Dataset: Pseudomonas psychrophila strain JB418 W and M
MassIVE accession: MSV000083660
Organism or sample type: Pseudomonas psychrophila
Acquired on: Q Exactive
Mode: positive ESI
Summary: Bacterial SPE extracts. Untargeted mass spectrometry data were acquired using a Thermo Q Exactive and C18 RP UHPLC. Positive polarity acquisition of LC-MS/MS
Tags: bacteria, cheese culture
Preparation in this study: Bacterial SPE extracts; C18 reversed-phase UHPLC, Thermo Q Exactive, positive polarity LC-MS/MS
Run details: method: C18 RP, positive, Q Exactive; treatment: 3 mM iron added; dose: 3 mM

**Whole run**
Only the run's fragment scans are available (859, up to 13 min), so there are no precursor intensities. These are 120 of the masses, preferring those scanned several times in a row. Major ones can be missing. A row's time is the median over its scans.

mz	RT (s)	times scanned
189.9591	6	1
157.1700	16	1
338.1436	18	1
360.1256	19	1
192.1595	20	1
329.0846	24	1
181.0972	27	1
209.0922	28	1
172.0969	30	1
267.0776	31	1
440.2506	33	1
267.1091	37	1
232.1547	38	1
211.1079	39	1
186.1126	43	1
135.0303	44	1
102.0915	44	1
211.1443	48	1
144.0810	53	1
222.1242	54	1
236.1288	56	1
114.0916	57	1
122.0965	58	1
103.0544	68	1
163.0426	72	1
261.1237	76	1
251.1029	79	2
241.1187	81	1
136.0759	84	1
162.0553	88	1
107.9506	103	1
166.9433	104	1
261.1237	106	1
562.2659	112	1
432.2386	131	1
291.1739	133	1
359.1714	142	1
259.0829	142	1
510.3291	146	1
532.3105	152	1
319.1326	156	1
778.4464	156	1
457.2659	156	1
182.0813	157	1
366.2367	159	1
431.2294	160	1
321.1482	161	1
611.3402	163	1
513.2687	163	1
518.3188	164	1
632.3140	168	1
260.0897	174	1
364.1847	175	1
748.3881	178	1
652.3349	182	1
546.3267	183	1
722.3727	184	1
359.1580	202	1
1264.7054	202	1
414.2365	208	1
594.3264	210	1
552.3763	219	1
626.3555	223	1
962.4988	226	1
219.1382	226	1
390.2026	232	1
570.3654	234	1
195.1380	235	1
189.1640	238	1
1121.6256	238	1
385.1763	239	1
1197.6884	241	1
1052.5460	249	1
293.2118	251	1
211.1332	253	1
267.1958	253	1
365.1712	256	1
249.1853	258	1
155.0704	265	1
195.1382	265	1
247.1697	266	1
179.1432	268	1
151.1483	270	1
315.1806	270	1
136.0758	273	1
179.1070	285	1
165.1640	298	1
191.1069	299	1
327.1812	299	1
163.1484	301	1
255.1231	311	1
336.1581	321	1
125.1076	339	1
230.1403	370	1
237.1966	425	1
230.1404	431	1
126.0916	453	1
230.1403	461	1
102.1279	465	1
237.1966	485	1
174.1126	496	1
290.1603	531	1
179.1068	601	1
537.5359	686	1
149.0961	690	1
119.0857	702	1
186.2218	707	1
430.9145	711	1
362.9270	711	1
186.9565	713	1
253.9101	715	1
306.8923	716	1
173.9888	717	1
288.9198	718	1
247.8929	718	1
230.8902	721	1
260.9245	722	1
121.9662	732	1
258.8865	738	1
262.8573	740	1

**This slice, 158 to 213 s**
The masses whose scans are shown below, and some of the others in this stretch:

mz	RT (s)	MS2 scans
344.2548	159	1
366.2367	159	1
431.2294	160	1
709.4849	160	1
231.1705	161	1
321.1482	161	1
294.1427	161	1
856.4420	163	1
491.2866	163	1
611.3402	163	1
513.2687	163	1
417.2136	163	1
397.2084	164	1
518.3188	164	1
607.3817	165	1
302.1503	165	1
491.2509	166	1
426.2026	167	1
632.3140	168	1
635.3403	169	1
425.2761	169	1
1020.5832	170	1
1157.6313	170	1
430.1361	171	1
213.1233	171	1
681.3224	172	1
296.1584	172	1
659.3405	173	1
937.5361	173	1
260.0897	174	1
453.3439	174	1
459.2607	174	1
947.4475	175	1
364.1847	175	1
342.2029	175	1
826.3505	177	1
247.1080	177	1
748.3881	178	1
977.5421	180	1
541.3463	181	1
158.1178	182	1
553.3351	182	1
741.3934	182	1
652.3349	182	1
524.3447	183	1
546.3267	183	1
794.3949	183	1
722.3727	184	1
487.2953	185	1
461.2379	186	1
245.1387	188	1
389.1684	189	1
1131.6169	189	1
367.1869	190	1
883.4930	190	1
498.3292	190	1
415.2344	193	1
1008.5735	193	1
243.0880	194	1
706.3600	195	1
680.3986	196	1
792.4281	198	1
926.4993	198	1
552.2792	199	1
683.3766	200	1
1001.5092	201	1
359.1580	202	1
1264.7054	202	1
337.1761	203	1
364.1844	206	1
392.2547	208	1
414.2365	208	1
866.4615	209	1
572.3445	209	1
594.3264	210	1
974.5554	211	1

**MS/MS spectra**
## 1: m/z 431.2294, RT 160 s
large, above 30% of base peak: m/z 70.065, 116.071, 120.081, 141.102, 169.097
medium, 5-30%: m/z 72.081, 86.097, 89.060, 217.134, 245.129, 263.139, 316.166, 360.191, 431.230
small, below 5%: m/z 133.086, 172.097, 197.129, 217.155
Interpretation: Ion C22H31N4O5+, likely [M+H]+ of C22H30N4O5; structure open. Estimated probability 0.99.
Candidates for C22H30N4O5 [M+H]+, with the chance of each: CC(N)C(=O)N1CCCC1C(=O)NC(Cc1ccccc1)C(=O)N1CCCC1C(=O)O (in silico) 0.22 | none of these 0.78
Peak formulas, by exact mass: 70.065 C4H8N+ | 72.081 C4H10N+ | 86.097 C5H12N+ | 116.071 C5H10NO2+ | 120.081 C8H10N+ | 141.102 C7H13N2O+ | 169.097 C8H13N2O2+ | 197.129 C10H17N2O2+ | 217.134 C13H17N2O+ | 217.155 C10H21N2O3+ | 245.129 C14H17N2O2+ (C8H14N2O3 lost) | 263.139 C14H19N2O3+ (C8H12N2O2 lost) | 316.166 C17H22N3O3+ (C5H9NO2 lost) | 360.191 C19H26N3O4+ (C3H5NO lost) | 431.230 C22H31N4O5+ precursor

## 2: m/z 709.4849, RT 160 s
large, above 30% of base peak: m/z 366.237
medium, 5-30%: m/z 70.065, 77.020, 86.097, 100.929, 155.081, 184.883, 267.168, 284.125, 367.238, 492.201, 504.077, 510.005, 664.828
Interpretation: Ion C34H66N6NaO8+, likely [2M+Na]+ of C17H33N3O4; structure open. This ion alone may not settle the call. Estimated probability 0.93.
Peak formulas, by exact mass: 70.065 C4H8N+ | 86.097 C5H12N+ | 155.081 C7H11N2O2+ | 267.168 C12H24N2NaO3+ | 284.125 C12H18N3O5+ | 366.237 C17H33N3NaO4+

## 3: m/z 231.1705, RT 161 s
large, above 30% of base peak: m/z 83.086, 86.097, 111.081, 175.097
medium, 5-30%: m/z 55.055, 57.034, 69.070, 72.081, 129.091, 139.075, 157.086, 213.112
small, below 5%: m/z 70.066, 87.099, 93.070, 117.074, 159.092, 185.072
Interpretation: Ion formula C11H23N2O3+; adduct and structure open. Possibly formed in the source. Estimated probability 0.97.
Peak formulas, by exact mass: 55.055 C4H7+ (C7H16N2O3 lost) | 57.034 C3H5O+ (C8H18N2O2 lost) | 69.070 C5H9+ (C6H14N2O3 lost) | 70.066 C4H8N+ (C7H15NO3 lost) | 72.081 C4H10N+ (C7H13NO3 lost) | 83.086 C6H11+ (C5H12N2O3 lost) | 86.097 C5H12N+ (C6H11NO3 lost) | 93.070 C7H9+ | 111.081 C7H11O+ (C4H12N2O2 lost) | 129.091 C7H13O2+ (C4H10N2O lost) | 139.075 C8H11O2+ | 157.086 C8H13O3+ (C3H10N2 lost)

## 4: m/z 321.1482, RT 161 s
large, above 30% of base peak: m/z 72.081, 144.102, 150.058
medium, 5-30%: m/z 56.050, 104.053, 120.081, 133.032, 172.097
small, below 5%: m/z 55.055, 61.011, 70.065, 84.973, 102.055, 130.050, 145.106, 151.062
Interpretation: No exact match. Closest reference: Leu-met, CSCCC(NC(=O)C(N)CC(C)C)C(=O)O ([M+H]+ 263.1424), shifted by +58.0055 (+C2H2O2). (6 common, 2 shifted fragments) That gives C13H24N2O5S ([M+H]+). The link is tentative.
Peak formulas, by exact mass: 55.055 C4H7+ | 56.050 C3H6N+ | 70.065 C4H8N+ | 72.081 C4H10N+ | 102.055 C4H8NO2+ | 104.053 C4H10NS+ | 120.081 C8H10N+ | 130.050 C5H8NO3+ (C8H17NO2S lost) | 133.032 C5H9O2S+ (C8H16N2O3 lost) | 144.102 C7H14NO2+ (C6H11NO3S lost) | 150.058 C5H12NO2S+ (C8H13NO3 lost)

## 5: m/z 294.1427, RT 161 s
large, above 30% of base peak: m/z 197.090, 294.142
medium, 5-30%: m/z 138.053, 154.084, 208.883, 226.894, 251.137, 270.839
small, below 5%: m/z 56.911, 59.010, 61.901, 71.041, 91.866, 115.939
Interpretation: Ion formula C12H21N3NaO4+; adduct and structure open. Estimated probability 0.90.
Candidates for C12H21N3O4 [M+Na]+, with the chance of each: Val-Gly-Pro, CC(C)C(N)C(=O)NCC(=O)N1CCCC1C(=O)O 0.14 | Gly-Val-Pro, CC(C)C(NC(=O)CN)C(=O)N1CCCC1C(=O)O 0.06 | CC(C)CC(NC(N)=O)C(=O)OC(=O)C1CCCN1 (in silico) 0.04 | none of these 0.76
Peak formulas, by exact mass: 138.053 C5H9NNaO2+ (C7H12N2O2 lost) | 154.084 C6H13NNaO2+ (C6H8N2O2 lost) | 197.090 C7H14N2NaO3+ (C5H7NO lost) | 251.137 C11H20N2NaO3+ (HNCO lost) | 294.142 C12H21N3NaO4+ precursor

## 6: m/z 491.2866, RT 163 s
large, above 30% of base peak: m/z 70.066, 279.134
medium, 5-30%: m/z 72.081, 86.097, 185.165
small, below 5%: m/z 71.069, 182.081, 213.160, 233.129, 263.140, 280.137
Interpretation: Ion C25H39N4O6+, likely [M+H]+ of C25H38N4O6; structure open. Estimated probability 0.99.
Candidates for C25H38N4O6 [M+H]+, with the chance of each: CCC(C)C(N)C(=O)NC(C(=O)N1CCCC1C(=O)NC(Cc1ccc(O)cc1)C(=O)O)C(C)C (in silico) 0.08 | CCC(C)C(NC(=O)C(N)C(C)C)C(=O)N1CCCC1C(=O)NC(Cc1ccc(O)cc1)C(=O)O (in silico) 0.03 | none of these 0.89
Peak formulas, by exact mass: 70.066 C4H8N+ | 72.081 C4H10N+ | 86.097 C5H12N+ | 185.165 C10H21N2O+ | 279.134 C14H19N2O4+

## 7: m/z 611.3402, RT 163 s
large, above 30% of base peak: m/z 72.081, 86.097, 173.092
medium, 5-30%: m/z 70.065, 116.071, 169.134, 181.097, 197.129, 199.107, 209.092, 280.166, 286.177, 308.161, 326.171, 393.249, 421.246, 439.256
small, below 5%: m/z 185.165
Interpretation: Ion C28H47N6O9+, likely [M+H]+ of C28H46N6O9; structure open. Estimated probability 0.98.
Candidates for C28H46N6O9 [M+H]+, with the chance of each: CC(C)CC(NC(=O)C(NC(=O)C1CCCN1C(=O)C(N)CCC(=O)O)C(C)C)C(=O)NCC(=O)N1CCCC1C(=O)O (in silico) 0.09 | CCC(C)C(NC(=O)C(NC(=O)C1CCCN1C(=O)C(N)CCC(=O)O)C(C)C)C(=O)NCC(=O)N1CCCC1C(=O)O (in silico) 0.05 | none of these 0.86
Peak formulas, by exact mass: 70.065 C4H8N+ | 72.081 C4H10N+ | 86.097 C5H12N+ | 116.071 C5H10NO2+ | 169.134 C9H17N2O+ | 173.092 C7H13N2O3+ | 181.097 C9H13N2O2+ | 185.165 C10H21N2O+ | 197.129 C10H17N2O2+ | 199.107 C9H15N2O3+ | 209.092 C10H13N2O3+ | 280.166 C14H22N3O3+ | 286.177 C13H24N3O4+ | 308.161 C15H22N3O4+ | 326.171 C15H24N3O5+ | 421.246 C21H33N4O5+ (C7H14N2O4 lost) | 439.256 C21H35N4O6+ (C7H12N2O3 lost)

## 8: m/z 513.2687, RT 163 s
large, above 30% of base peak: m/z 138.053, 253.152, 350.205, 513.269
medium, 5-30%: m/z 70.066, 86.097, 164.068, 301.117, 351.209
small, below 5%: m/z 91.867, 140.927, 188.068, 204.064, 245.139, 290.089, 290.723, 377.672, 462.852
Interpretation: Elutes with scan 6, and together they fit one molecule, C25H38N4O6, as [M+H]+ there and [M+Na]+ here. The ion is then C25H38N4NaO6+.
Candidates for C25H38N4O6 [M+Na]+, with the chance of each: CCC(C)C(NC(=O)C(N)C(C)C)C(=O)N1CCCC1C(=O)NC(Cc1ccc(O)cc1)C(=O)O (in silico) 0.13 | CC(C)CC(NC(=O)C(N)C(C)C)C(=O)N1CCCC1C(=O)NC(Cc1ccc(O)cc1)C(=O)O (in silico) 0.08 | none of these 0.79
Peak formulas, by exact mass: 70.066 C4H8N+ | 86.097 C5H12N+ | 138.053 C5H9NNaO2+ | 164.068 C7H11NNaO2+ | 188.068 C9H11NNaO2+ | 204.064 C9H11NNaO3+ | 253.152 C11H22N2NaO3+ | 301.117 C14H18N2NaO4+ | 350.205 C16H29N3NaO4+ (C9H9NO2 lost) | 513.269 C25H38N4NaO6+ precursor

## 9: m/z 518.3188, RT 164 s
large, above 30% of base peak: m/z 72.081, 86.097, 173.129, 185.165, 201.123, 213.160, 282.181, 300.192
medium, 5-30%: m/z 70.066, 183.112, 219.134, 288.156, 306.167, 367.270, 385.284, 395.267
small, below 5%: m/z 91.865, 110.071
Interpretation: Ion C23H44N5O8+, likely [M+H]+ of C23H43N5O8; structure open. Estimated probability 1.00.
Peak formulas, by exact mass: 70.066 C4H8N+ | 72.081 C4H10N+ | 86.097 C5H12N+ | 110.071 C5H8N3+ | 173.129 C8H17N2O2+ | 185.165 C10H21N2O+ | 201.123 C9H17N2O3+ | 213.160 C11H21N2O2+ | 219.134 C9H19N2O4+ | 282.181 C14H24N3O3+ | 288.156 C12H22N3O5+ | 300.192 C14H26N3O4+ | 306.167 C12H24N3O6+ | 395.267 C20H35N4O4+ (C3H9NO4 lost)

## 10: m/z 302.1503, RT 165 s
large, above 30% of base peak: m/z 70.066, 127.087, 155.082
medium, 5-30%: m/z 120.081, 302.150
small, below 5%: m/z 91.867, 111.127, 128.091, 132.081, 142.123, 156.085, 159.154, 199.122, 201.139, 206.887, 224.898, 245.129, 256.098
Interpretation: Ion formula C16H20N3O3+; adduct and structure open. Estimated probability 0.99.
Peak formulas, by exact mass: 70.066 C4H8N+ | 120.081 C8H10N+ (C8H10N2O3 lost) | 127.087 C6H11N2O+ (C10H9NO2 lost) | 155.082 C7H11N2O2+ (C9H9NO lost) | 302.150 C16H20N3O3+ precursor

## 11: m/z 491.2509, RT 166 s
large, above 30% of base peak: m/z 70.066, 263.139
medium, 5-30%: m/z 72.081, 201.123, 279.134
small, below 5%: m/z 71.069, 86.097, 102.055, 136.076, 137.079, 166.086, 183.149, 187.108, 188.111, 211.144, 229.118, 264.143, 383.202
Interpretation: Ion C24H35N4O7+, likely [M+H]+ of C24H34N4O7; structure open. Estimated probability 0.98.
Candidates for C24H34N4O7 [M+H]+, with the chance of each: CC(C)C(N)C(=O)NC(CCC(=O)O)C(=O)N1CCCC1C(=O)NC(Cc1ccccc1)C(=O)O (in silico) 0.09 | CC(C)C(NC(=O)C(N)CCC(=O)O)C(=O)N1CCCC1C(=O)NC(Cc1ccccc1)C(=O)O (in silico) 0.04 | none of these 0.87
Peak formulas, by exact mass: 70.066 C4H8N+ | 72.081 C4H10N+ | 201.123 C9H17N2O3+ | 263.139 C14H19N2O3+ | 279.134 C14H19N2O4+

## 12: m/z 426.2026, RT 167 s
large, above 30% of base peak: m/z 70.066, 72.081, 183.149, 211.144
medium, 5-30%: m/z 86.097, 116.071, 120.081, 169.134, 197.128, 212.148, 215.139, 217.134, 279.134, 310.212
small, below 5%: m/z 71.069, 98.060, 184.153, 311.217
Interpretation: Best ion formula, uncertain: C23H28N3O5+. Estimated probability 0.60.
Peak formulas, by exact mass: 70.066 C4H8N+ | 72.081 C4H10N+ | 86.097 C5H12N+ | 98.060 C5H8NO+ | 116.071 C5H10NO2+ | 120.081 C8H10N+ | 169.134 C9H17N2O+ | 183.149 C10H19N2O+ | 197.128 C10H17N2O2+ | 211.144 C11H19N2O2+ | 215.139 C10H19N2O3+ | 217.134 C13H17N2O+ | 279.134 C14H19N2O4+ (C9H9NO lost)

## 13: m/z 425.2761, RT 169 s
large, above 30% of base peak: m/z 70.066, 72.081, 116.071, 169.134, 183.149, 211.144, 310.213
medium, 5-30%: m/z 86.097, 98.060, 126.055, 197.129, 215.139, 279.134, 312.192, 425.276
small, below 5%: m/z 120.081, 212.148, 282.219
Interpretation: Ion C21H37N4O5+, likely [M+H]+ of C21H36N4O5; structure open. Estimated probability 1.00.
Candidates for C21H36N4O5 [M+H]+, with the chance of each: CC(C)CC(N)C(=O)N1CCCC1C(=O)NC(C(=O)N1CCCC1C(=O)O)C(C)C (in silico) 0.11 | CCC(C)C(N)C(=O)N1CCCC1C(=O)NC(C(=O)N1CCCC1C(=O)O)C(C)C (in silico) 0.03 | none of these 0.86
Peak formulas, by exact mass: 70.066 C4H8N+ | 72.081 C4H10N+ | 86.097 C5H12N+ | 98.060 C5H8NO+ | 116.071 C5H10NO2+ | 126.055 C6H8NO2+ | 169.134 C9H17N2O+ | 183.149 C10H19N2O+ | 197.129 C10H17N2O2+ | 211.144 C11H19N2O2+ | 215.139 C10H19N2O3+ | 279.134 C14H19N2O4+ (C7H18N2O lost) | 310.213 C16H28N3O3+ (C5H9NO2 lost) | 312.192 C15H26N3O4+ (C6H11NO lost) | 425.276 C21H37N4O5+ precursor

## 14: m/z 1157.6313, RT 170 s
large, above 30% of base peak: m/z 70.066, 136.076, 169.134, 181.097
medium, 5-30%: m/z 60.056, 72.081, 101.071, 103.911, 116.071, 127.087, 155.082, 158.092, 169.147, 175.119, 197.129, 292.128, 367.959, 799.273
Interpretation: [M+H]+ of C53H84N14O15; a weak lead is CC(C)CC(NC(=O)C(NC(=O)C1CCCN1C(=O)C(CCC(=O)O)NC(=O)C(CCC(N)=O)NC(=O)C(N)Cc1ccc(O)cc1)C(C)C)C(=O)NCC(=O)N1CCCC1C(=O)NC(C(=O)NC(CCCN=C(N)N)C(=O)O)C(C)C or something close to it. Estimated probability 0.52.
Peak formulas, by exact mass: 70.066 C4H8N+ | 72.081 C4H10N+ | 101.071 C4H9N2O+ | 116.071 C5H10NO2+ | 127.087 C6H11N2O+ | 136.076 C8H10NO+ | 155.082 C7H11N2O2+ | 158.092 C6H12N3O2+ | 169.134 C9H17N2O+ | 175.119 C6H15N4O2+ | 181.097 C9H13N2O2+ | 197.129 C10H17N2O2+ | 292.128 C12H16N6O3+• | 799.273 C27H39N14O15+

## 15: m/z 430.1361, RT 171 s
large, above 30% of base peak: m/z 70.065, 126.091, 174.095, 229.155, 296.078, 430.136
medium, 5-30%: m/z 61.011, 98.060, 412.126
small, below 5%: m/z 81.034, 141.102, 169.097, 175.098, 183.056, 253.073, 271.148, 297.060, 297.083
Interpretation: Ion formula C19H20N5O7+; adduct and structure open. Estimated probability 0.92.
Peak formulas, by exact mass: 70.065 C4H8N+ | 81.034 C5H5O+ | 98.060 C5H8NO+ | 126.091 C7H12NO+ | 296.078 C14H10N5O3+ (C5H10O4 lost) | 412.126 C19H18N5O6+ (H2O lost) | 430.136 C19H20N5O7+ precursor

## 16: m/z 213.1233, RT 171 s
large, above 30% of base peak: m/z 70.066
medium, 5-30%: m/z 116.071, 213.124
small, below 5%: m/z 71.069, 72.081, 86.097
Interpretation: [M+H]+ of C10H16N2O3; a weak lead is Pro-Pro, O=C(O)C1CCCN1C(=O)C1CCCN1 or something close to it. Estimated probability 0.51.
Candidates for C10H16N2O3 [M+H]+, with the chance of each: Pro-Pro, O=C(O)C1CCCN1C(=O)C1CCCN1 0.43 | none of these 0.57
Peak formulas, by exact mass: 70.066 C4H8N+ (C6H9NO3 lost) | 116.071 C5H10NO2+ (C5H7NO lost) | 213.124 C10H17N2O3+ precursor

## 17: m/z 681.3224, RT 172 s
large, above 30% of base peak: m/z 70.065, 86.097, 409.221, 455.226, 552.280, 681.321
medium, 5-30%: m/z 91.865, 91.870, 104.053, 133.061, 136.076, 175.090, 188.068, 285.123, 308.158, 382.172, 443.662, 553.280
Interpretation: [M+Na]+ of C32H46N6O9; a weak lead is CC(NC(=O)C(N)C(C)C)C(=O)N1CCCC1C(=O)NC(Cc1ccccc1)C(=O)N1CCCC1C(=O)NC(CCC(=O)O)C(=O)O or something close to it. This ion alone may not settle the call. Estimated probability 0.69.
Peak formulas, by exact mass: 70.065 C4H8N+ | 86.097 C5H12N+ | 133.061 C4H9N2O3+ | 136.076 C8H10NO+ | 188.068 C9H11NNaO2+ | 285.123 C16H17N2O3+ | 382.172 C16H24N5O6+ | 552.280 C27H39N5NaO6+ (C5H7NO3 lost) | 681.321 C32H46N6NaO9+ precursor

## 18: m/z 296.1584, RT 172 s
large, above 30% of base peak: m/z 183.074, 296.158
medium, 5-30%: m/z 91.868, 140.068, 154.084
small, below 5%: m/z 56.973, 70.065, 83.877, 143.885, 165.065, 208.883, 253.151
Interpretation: Ion C12H23N3NaO4+, likely [M+Na]+ of C12H23N3O4; structure open. Estimated probability 0.97.
Candidates for C12H23N3O4 [M+Na]+, with the chance of each: CC(C)CC(NC(=O)C(NC(N)=O)C(C)C)C(=O)O 0.13 | none of these 0.87
Peak formulas, by exact mass: 70.065 C4H8N+ | 154.084 C6H13NNaO2+ (C6H10N2O2 lost) | 183.074 C6H12N2NaO3+ (C6H11NO lost) | 296.158 C12H23N3NaO4+ precursor

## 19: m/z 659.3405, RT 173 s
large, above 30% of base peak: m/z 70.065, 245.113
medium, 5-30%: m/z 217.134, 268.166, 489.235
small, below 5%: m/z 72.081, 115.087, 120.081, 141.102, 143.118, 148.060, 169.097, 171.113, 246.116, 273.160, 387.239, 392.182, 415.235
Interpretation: Elutes with scan 17, and together they fit one molecule, C32H46N6O9, as [M+Na]+ there and [M+H]+ here. Likely CC(NC(=O)C(N)C(C)C)C(=O)N1CCCC1C(=O)NC(Cc1ccccc1)C(=O)N1CCCC1C(=O)NC(CCC(=O)O)C(=O)O or a close isomer (C32H46N6O9, [M+H]+). Estimated probability 0.74. Likely class: Carboxylic acids and derivatives.
Peak formulas, by exact mass: 70.065 C4H8N+ | 72.081 C4H10N+ | 120.081 C8H10N+ | 171.113 C8H15N2O2+ | 217.134 C13H17N2O+ | 245.113 C10H17N2O5+ | 268.166 C13H22N3O3+ | 489.235 C24H33N4O7+ (C8H14N2O2 lost)

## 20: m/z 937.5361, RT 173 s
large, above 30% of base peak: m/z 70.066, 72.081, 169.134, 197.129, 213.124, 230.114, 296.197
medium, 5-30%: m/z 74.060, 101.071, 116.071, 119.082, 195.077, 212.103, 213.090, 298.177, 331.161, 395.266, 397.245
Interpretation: Best ion formula, uncertain: C43H73N10O13+. Estimated probability 0.59.
Peak formulas, by exact mass: 70.066 C4H8N+ | 72.081 C4H10N+ | 74.060 C3H8NO+ | 101.071 C4H9N2O+ | 116.071 C5H10NO2+ | 119.082 C4H11N2O2+ | 169.134 C9H17N2O+ | 195.077 C9H11N2O3+ | 197.129 C10H17N2O2+ | 212.103 C9H14N3O3+ | 213.090 C12H11N3O+• | 213.124 C10H17N2O3+ | 230.114 C9H16N3O4+ | 296.197 C15H26N3O3+

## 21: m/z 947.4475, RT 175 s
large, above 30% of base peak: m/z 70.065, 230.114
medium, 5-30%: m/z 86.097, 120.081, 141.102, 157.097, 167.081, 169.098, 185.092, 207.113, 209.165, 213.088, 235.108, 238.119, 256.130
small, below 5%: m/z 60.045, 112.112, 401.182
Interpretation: Best ion formula, uncertain: C42H63N10O15+. Estimated probability 0.81.
Peak formulas, by exact mass: 60.045 C2H6NO+ | 70.065 C4H8N+ | 86.097 C5H12N+ | 112.112 C7H14N+ | 120.081 C8H10N+ | 141.102 C7H13N2O+ | 157.097 C7H13N2O2+ | 167.081 C8H11N2O2+ | 169.098 C8H13N2O2+ | 185.092 C8H13N2O3+ | 207.113 C11H15N2O2+ | 209.165 C12H21N2O+ | 230.114 C9H16N3O4+ | 235.108 C12H15N2O3+ | 238.119 C11H16N3O3+ | 256.130 C11H18N3O4+

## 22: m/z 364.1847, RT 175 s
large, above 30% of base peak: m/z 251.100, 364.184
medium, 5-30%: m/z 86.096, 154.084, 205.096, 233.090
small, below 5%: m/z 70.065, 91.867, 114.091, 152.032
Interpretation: Ion C16H27N3NaO5+, likely [M+Na]+ of C16H27N3O5; structure open. Estimated probability 0.95.
Candidates for C16H27N3O5 [M+Na]+, with the chance of each: CC(C)CC(NC(=O)C(NC(=O)C1CCC(=O)N1)C(C)C)C(=O)O (in silico) 0.10 | CCC(C)C(NC(=O)C(NC(=O)C1CCC(=O)N1)C(C)C)C(=O)O (in silico) 0.03 | none of these 0.87
Peak formulas, by exact mass: 70.065 C4H8N+ | 86.096 C5H12N+ | 114.091 C6H12NO+ | 152.032 C5H7NNaO3+ | 154.084 C6H13NNaO2+ | 205.096 C9H14N2NaO2+ (C7H13NO3 lost) | 233.090 C10H14N2NaO3+ (C6H13NO2 lost) | 251.100 C10H16N2NaO4+ (C6H11NO lost) | 364.184 C16H27N3NaO5+ precursor

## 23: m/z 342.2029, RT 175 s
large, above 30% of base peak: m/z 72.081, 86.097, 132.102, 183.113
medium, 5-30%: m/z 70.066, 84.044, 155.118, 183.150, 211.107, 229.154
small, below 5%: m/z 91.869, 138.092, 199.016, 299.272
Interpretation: Comes out with scan 22, and the two masses fit one molecule, C16H27N3O5, as [M+Na]+ there and [M+H]+ here. That would make the ion C16H28N3O5+.
Candidates for C16H27N3O5 [M+H]+, with the chance of each: CC(C)CC(NC(=O)C(NC(=O)C1CCC(=O)N1)C(C)C)C(=O)O (in silico) 0.09 | CCC(C)C(NC(=O)C(NC(=O)C1CCC(=O)N1)C(C)C)C(=O)O (in silico) 0.04 | none of these 0.87
Peak formulas, by exact mass: 70.066 C4H8N+ | 72.081 C4H10N+ | 84.044 C4H6NO+ | 86.097 C5H12N+ | 132.102 C6H14NO2+ | 138.092 C8H12NO+ | 155.118 C8H15N2O+ (C8H13NO4 lost) | 183.113 C9H15N2O2+ (C7H13NO3 lost) | 183.150 C10H19N2O+ (C6H9NO4 lost) | 211.107 C10H15N2O3+ (C6H13NO2 lost) | 229.154 C11H21N2O3+ (C5H7NO2 lost)

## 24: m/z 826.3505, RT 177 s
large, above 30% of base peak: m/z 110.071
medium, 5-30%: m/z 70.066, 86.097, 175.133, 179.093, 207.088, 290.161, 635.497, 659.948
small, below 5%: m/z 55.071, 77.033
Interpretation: Low-mass fragments fit 110.071 C5H8N3+, 86.097 C5H12N+, 70.066 C4H8N+. Possible markers: 110.071 (histidine immonium).

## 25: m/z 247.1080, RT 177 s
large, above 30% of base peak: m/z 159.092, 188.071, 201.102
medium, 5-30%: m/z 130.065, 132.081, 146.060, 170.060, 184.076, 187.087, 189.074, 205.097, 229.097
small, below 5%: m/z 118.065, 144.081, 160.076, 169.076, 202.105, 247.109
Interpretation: Level 2: N-Acetyltryptophan | C13H14N2O3 | [M+H]+ | CC(=O)NC(Cc1c[nH]c2ccccc12)C(=O)O.
Peak formulas, by exact mass: 118.065 C8H8N+ (C5H7NO3 lost) | 130.065 C9H8N+ indolylmethyl (quinolinium) | 132.081 C9H10N+ (C4H5NO3 lost) | 144.081 C10H10N+ (C3H5NO3 lost) | 146.060 C9H8NO+ (C4H7NO2 lost) | 159.092 C10H11N2+ tryptophan immonium | 160.076 C10H10NO+ (C3H5NO2 lost) | 169.076 C11H9N2+ (C2H6O3 lost) | 170.060 C11H8NO+ (C2H7NO2 lost) | 184.076 C12H10NO+ (CH5NO2 lost) | 187.087 C11H11N2O+ (C2H4O2 lost) | 188.071 C11H10NO2+ (C2H5NO lost) | 201.102 C12H13N2O+ (CH2O2 lost) | 205.097 C11H13N2O2+ (C2H2O lost) | 229.097 C13H13N2O2+ (H2O lost) | 247.109 C13H15N2O3+ precursor

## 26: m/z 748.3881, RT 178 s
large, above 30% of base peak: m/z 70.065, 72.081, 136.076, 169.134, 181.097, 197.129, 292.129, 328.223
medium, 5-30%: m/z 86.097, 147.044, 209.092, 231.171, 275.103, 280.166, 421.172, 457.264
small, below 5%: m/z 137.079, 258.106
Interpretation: [M+H]+ of C35H53N7O11; a weak lead is CC(C)CC(NC(=O)C(NC(=O)C1CCCN1C(=O)C(CCC(=O)O)NC(=O)C(CCC(N)=O)NC(=O)C(N)Cc1ccc(O)cc1)C(C)C)C(=O)O or something close to it. Estimated probability 0.54.
Peak formulas, by exact mass: 70.065 C4H8N+ | 72.081 C4H10N+ | 86.097 C5H12N+ | 136.076 C8H10NO+ | 147.044 C9H7O2+ | 169.134 C9H17N2O+ | 181.097 C9H13N2O2+ | 197.129 C10H17N2O2+ | 209.092 C10H13N2O3+ | 231.171 C11H23N2O3+ | 275.103 C14H15N2O4+ | 280.166 C14H22N3O3+ | 292.129 C14H18N3O4+ | 328.223 C16H30N3O4+ | 457.264 C20H41O11+

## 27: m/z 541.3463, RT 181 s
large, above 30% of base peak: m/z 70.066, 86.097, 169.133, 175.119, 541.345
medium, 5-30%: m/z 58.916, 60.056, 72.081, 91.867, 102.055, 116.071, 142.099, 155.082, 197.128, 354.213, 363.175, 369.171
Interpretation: Ion C24H45N8O6+, likely [M+H]+ of C24H44N8O6; structure open. Estimated probability 0.90.
Peak formulas, by exact mass: 70.066 C4H8N+ | 72.081 C4H10N+ | 86.097 C5H12N+ | 102.055 C4H8NO2+ | 116.071 C5H10NO2+ | 155.082 C7H11N2O2+ | 169.133 C9H17N2O+ | 175.119 C6H15N4O2+ | 197.128 C10H17N2O2+ | 354.213 C16H28N5O4+ (C8H17N3O2 lost) | 541.345 C24H45N8O6+ precursor

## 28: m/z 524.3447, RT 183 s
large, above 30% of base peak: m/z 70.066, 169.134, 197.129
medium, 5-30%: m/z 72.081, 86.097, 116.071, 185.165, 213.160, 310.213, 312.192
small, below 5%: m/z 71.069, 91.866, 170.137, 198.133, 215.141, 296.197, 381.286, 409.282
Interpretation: [M+H]+ of C26H45N5O6; a weak lead is CC(C)CC(NC(=O)C(N)C(C)C)C(=O)N1CCCC1C(=O)NC(C(=O)N1CCCC1C(=O)O)C(C)C or something close to it. Estimated probability 0.61.
Peak formulas, by exact mass: 70.066 C4H8N+ | 72.081 C4H10N+ | 86.097 C5H12N+ | 116.071 C5H10NO2+ | 169.134 C9H17N2O+ | 185.165 C10H21N2O+ | 197.129 C10H17N2O2+ | 213.160 C11H21N2O2+ | 310.213 C16H28N3O3+ | 312.192 C15H26N3O4+ | 381.286 C20H37N4O3+ (C6H9NO3 lost) | 409.282 C21H37N4O4+ (C5H9NO2 lost)

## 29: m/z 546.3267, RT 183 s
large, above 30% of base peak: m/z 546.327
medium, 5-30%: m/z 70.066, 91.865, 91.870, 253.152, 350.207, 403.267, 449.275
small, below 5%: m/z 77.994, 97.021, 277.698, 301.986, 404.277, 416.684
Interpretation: Elutes with scan 28, and together they fit one molecule, C26H45N5O6, as [M+H]+ there and [M+Na]+ here. The ion is then C26H45N5NaO6+.
Peak formulas, by exact mass: 70.066 C4H8N+ | 77.994 C2HNNaO+ | 449.275 C21H38N4NaO5+ (C5H7NO lost) | 546.327 C26H45N5NaO6+ precursor

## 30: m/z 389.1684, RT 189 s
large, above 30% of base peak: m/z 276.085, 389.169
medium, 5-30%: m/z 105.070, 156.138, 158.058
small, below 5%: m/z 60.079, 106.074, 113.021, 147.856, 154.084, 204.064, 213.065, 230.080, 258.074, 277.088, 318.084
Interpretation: Best ion formula, uncertain: C18H26N2NaO6+. Estimated probability 0.64.
Peak formulas, by exact mass: 105.070 C8H9+ | 113.021 C3H6NaO3+ | 154.084 C6H13NNaO2+ | 156.138 C9H18NO+ | 158.058 C8H9NNaO+ | 258.074 C12H13NNaO4+ (C6H13NO2 lost) | 276.085 C12H15NNaO5+ (C6H11NO lost) | 389.169 C18H26N2NaO6+ precursor

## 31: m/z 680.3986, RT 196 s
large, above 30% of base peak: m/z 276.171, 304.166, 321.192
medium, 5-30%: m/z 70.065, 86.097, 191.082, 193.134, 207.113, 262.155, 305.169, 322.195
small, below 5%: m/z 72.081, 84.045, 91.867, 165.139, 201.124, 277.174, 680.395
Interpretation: Low-mass fragments fit 86.097 C5H12N+, 70.065 C4H8N+.

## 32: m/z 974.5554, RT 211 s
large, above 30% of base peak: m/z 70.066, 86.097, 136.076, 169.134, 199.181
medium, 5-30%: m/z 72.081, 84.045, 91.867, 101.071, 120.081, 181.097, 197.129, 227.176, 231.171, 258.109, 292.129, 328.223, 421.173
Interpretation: Low-mass fragments fit 169.134 C9H17N2O+, 136.076 C8H10NO+, 120.081 C8H10N+, 101.071 C4H9N2O+, 86.097 C5H12N+, 84.045 C4H6NO+, 72.081 C4H10N+, 70.066 C4H8N+. Possible markers: 136.076 (tyrosine immonium), 120.081 (phenylalanine immonium), 86.097 (leucine or isoleucine immonium).

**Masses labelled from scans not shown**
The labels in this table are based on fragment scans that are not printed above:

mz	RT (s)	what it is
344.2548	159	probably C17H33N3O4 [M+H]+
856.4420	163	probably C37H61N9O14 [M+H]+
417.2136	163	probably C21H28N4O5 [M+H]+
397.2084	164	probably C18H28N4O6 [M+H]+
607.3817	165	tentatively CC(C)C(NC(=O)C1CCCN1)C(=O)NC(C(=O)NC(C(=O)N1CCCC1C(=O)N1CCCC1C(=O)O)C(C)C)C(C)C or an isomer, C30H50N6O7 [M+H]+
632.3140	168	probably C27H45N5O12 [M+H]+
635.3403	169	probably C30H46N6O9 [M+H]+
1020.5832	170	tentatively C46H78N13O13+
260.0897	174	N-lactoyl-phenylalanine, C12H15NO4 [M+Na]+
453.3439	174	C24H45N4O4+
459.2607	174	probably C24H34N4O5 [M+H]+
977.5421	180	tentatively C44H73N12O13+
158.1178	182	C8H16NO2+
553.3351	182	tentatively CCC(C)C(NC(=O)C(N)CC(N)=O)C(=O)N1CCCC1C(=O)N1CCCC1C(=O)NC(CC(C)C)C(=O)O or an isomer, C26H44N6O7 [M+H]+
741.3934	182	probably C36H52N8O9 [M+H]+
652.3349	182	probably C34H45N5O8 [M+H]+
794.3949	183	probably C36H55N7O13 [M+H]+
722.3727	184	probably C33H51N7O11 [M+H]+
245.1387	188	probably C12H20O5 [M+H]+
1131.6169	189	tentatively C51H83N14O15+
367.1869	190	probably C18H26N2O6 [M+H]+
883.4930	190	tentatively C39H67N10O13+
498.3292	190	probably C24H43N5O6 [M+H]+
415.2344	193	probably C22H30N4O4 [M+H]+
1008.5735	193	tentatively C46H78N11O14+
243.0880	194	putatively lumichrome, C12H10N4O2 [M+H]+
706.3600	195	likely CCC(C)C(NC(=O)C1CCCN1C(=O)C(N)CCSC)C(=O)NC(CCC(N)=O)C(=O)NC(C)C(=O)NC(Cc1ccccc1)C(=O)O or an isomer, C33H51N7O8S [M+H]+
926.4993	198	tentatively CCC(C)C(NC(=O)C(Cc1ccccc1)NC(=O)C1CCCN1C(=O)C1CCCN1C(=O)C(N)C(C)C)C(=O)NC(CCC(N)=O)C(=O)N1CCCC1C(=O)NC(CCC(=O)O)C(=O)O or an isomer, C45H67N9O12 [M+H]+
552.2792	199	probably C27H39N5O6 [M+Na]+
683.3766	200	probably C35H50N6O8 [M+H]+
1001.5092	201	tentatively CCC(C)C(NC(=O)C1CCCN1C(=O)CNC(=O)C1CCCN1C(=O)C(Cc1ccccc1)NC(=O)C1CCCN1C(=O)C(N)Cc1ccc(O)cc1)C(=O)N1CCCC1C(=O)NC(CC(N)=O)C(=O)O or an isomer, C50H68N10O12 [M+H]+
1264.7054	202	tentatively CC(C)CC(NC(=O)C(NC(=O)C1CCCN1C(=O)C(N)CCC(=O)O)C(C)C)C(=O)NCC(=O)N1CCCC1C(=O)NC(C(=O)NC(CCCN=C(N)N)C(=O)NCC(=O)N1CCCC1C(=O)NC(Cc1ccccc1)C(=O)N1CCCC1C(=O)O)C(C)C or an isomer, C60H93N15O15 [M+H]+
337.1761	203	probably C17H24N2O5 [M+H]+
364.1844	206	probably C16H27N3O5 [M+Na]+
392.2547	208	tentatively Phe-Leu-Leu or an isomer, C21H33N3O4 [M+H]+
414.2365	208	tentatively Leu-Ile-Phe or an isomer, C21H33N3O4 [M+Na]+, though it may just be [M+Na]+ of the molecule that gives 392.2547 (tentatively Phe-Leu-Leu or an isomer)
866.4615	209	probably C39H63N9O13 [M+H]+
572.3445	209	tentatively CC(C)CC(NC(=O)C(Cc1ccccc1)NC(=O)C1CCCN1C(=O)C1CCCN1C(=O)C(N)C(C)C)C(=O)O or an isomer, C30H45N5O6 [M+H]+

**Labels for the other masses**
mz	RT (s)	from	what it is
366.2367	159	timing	probably [M+Na]+ of the molecule that gives 344.2548 (C17H33N3O4)
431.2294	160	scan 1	probably C22H30N4O5 [M+H]+
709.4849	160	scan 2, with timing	probably [2M+Na]+ of the molecule that gives 344.2548 (C17H33N3O4)
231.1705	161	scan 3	C11H23N2O3+
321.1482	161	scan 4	probably C13H24N2O5S [M+H]+
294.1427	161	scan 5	C12H21N3NaO4+
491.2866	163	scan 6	probably C25H38N4O6 [M+H]+
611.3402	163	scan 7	probably C28H46N6O9 [M+H]+
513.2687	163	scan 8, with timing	probably [M+Na]+ of the molecule that gives 491.2866 (C25H38N4O6)
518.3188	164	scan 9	probably C23H43N5O8 [M+H]+
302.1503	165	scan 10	C16H20N3O3+
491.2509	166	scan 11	probably C24H34N4O7 [M+H]+
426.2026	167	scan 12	tentatively C23H28N3O5+
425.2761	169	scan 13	probably C21H36N4O5 [M+H]+
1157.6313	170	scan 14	tentatively CC(C)CC(NC(=O)C(NC(=O)C1CCCN1C(=O)C(CCC(=O)O)NC(=O)C(CCC(N)=O)NC(=O)C(N)Cc1ccc(O)cc1)C(C)C)C(=O)NCC(=O)N1CCCC1C(=O)NC(C(=O)NC(CCCN=C(N)N)C(=O)O)C(C)C or an isomer, C53H84N14O15 [M+H]+
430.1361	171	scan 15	C19H20N5O7+
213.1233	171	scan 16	tentatively Pro-Pro or an isomer, C10H16N2O3 [M+H]+
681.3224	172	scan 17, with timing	probably [M+Na]+ of the molecule that gives 659.3405 (C32H46N6O9)
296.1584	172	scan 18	probably C12H23N3O4 [M+Na]+
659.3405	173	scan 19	likely CC(NC(=O)C(N)C(C)C)C(=O)N1CCCC1C(=O)NC(Cc1ccccc1)C(=O)N1CCCC1C(=O)NC(CCC(=O)O)C(=O)O or an isomer, C32H46N6O9 [M+H]+
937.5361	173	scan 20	tentatively C43H73N10O13+
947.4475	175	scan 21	tentatively C42H63N10O15+
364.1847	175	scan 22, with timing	probably [M+Na]+ of the molecule that gives 342.2029 (C16H27N3O5)
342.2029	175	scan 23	probably C16H27N3O5 [M+H]+
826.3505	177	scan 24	unknown
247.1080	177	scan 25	putatively N-Acetyltryptophan, C13H14N2O3 [M+H]+
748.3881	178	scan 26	tentatively CC(C)CC(NC(=O)C(NC(=O)C1CCCN1C(=O)C(CCC(=O)O)NC(=O)C(CCC(N)=O)NC(=O)C(N)Cc1ccc(O)cc1)C(C)C)C(=O)O or an isomer, C35H53N7O11 [M+H]+
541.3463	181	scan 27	probably C24H44N8O6 [M+H]+
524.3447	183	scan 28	tentatively CC(C)CC(NC(=O)C(N)C(C)C)C(=O)N1CCCC1C(=O)NC(C(=O)N1CCCC1C(=O)O)C(C)C or an isomer, C26H45N5O6 [M+H]+
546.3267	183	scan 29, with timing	probably [M+Na]+ of the molecule that gives 524.3447 (C26H45N5O6)
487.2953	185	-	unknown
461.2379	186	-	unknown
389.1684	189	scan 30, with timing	probably [M+Na]+ of the molecule that gives 367.1869 (C18H26N2O6)
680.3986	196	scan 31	unknown
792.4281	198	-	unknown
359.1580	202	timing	probably [M+Na]+ of the molecule that gives 337.1761 (C17H24N2O5)
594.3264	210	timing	probably [M+Na]+ of the molecule that gives 572.3445 (C30H45N5O6)
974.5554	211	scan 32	unknown

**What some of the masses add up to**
- At 159 s, 3 masses probably come from one molecule, C17H33N3O4: 344.2548 [M+H]+, 366.2367 [M+Na]+ and 709.4849 [2M+Na]+.
- At 163 s, 2 masses probably come from one molecule, C25H38N4O6: 491.2866 [M+H]+ and 513.2687 [M+Na]+.
- At 173 s, 2 masses probably come from one molecule, likely CC(NC(=O)C(N)C(C)C)C(=O)N1CCCC1C(=O)NC(Cc1ccccc1)C(=O)N1CCCC1C(=O)NC(CCC(=O)O)C(=O)O or an isomer (C32H46N6O9): 659.3405 [M+H]+ and 681.3224 [M+Na]+.
- At 175 s, 2 masses probably come from one molecule, C16H27N3O5: 342.2029 [M+H]+ and 364.1847 [M+Na]+.
- At 183 s, 2 masses probably come from one molecule, tentatively CC(C)CC(NC(=O)C(N)C(C)C)C(=O)N1CCCC1C(=O)NC(C(=O)N1CCCC1C(=O)O)C(C)C or an isomer (C26H45N5O6): 524.3447 [M+H]+ and 546.3267 [M+Na]+.
- At 190 s, 2 masses probably come from one molecule, C18H26N2O6: 367.1869 [M+H]+ and 389.1684 [M+Na]+.
- At 203 s, 2 masses probably come from one molecule, C17H24N2O5: 337.1761 [M+H]+ and 359.1580 [M+Na]+.
- At 209 s, 2 masses probably come from one molecule, tentatively CC(C)CC(NC(=O)C(Cc1ccccc1)NC(=O)C1CCCN1C(=O)C1CCCN1C(=O)C(N)C(C)C)C(=O)O or an isomer (C30H45N5O6): 572.3445 [M+H]+ and 594.3264 [M+Na]+.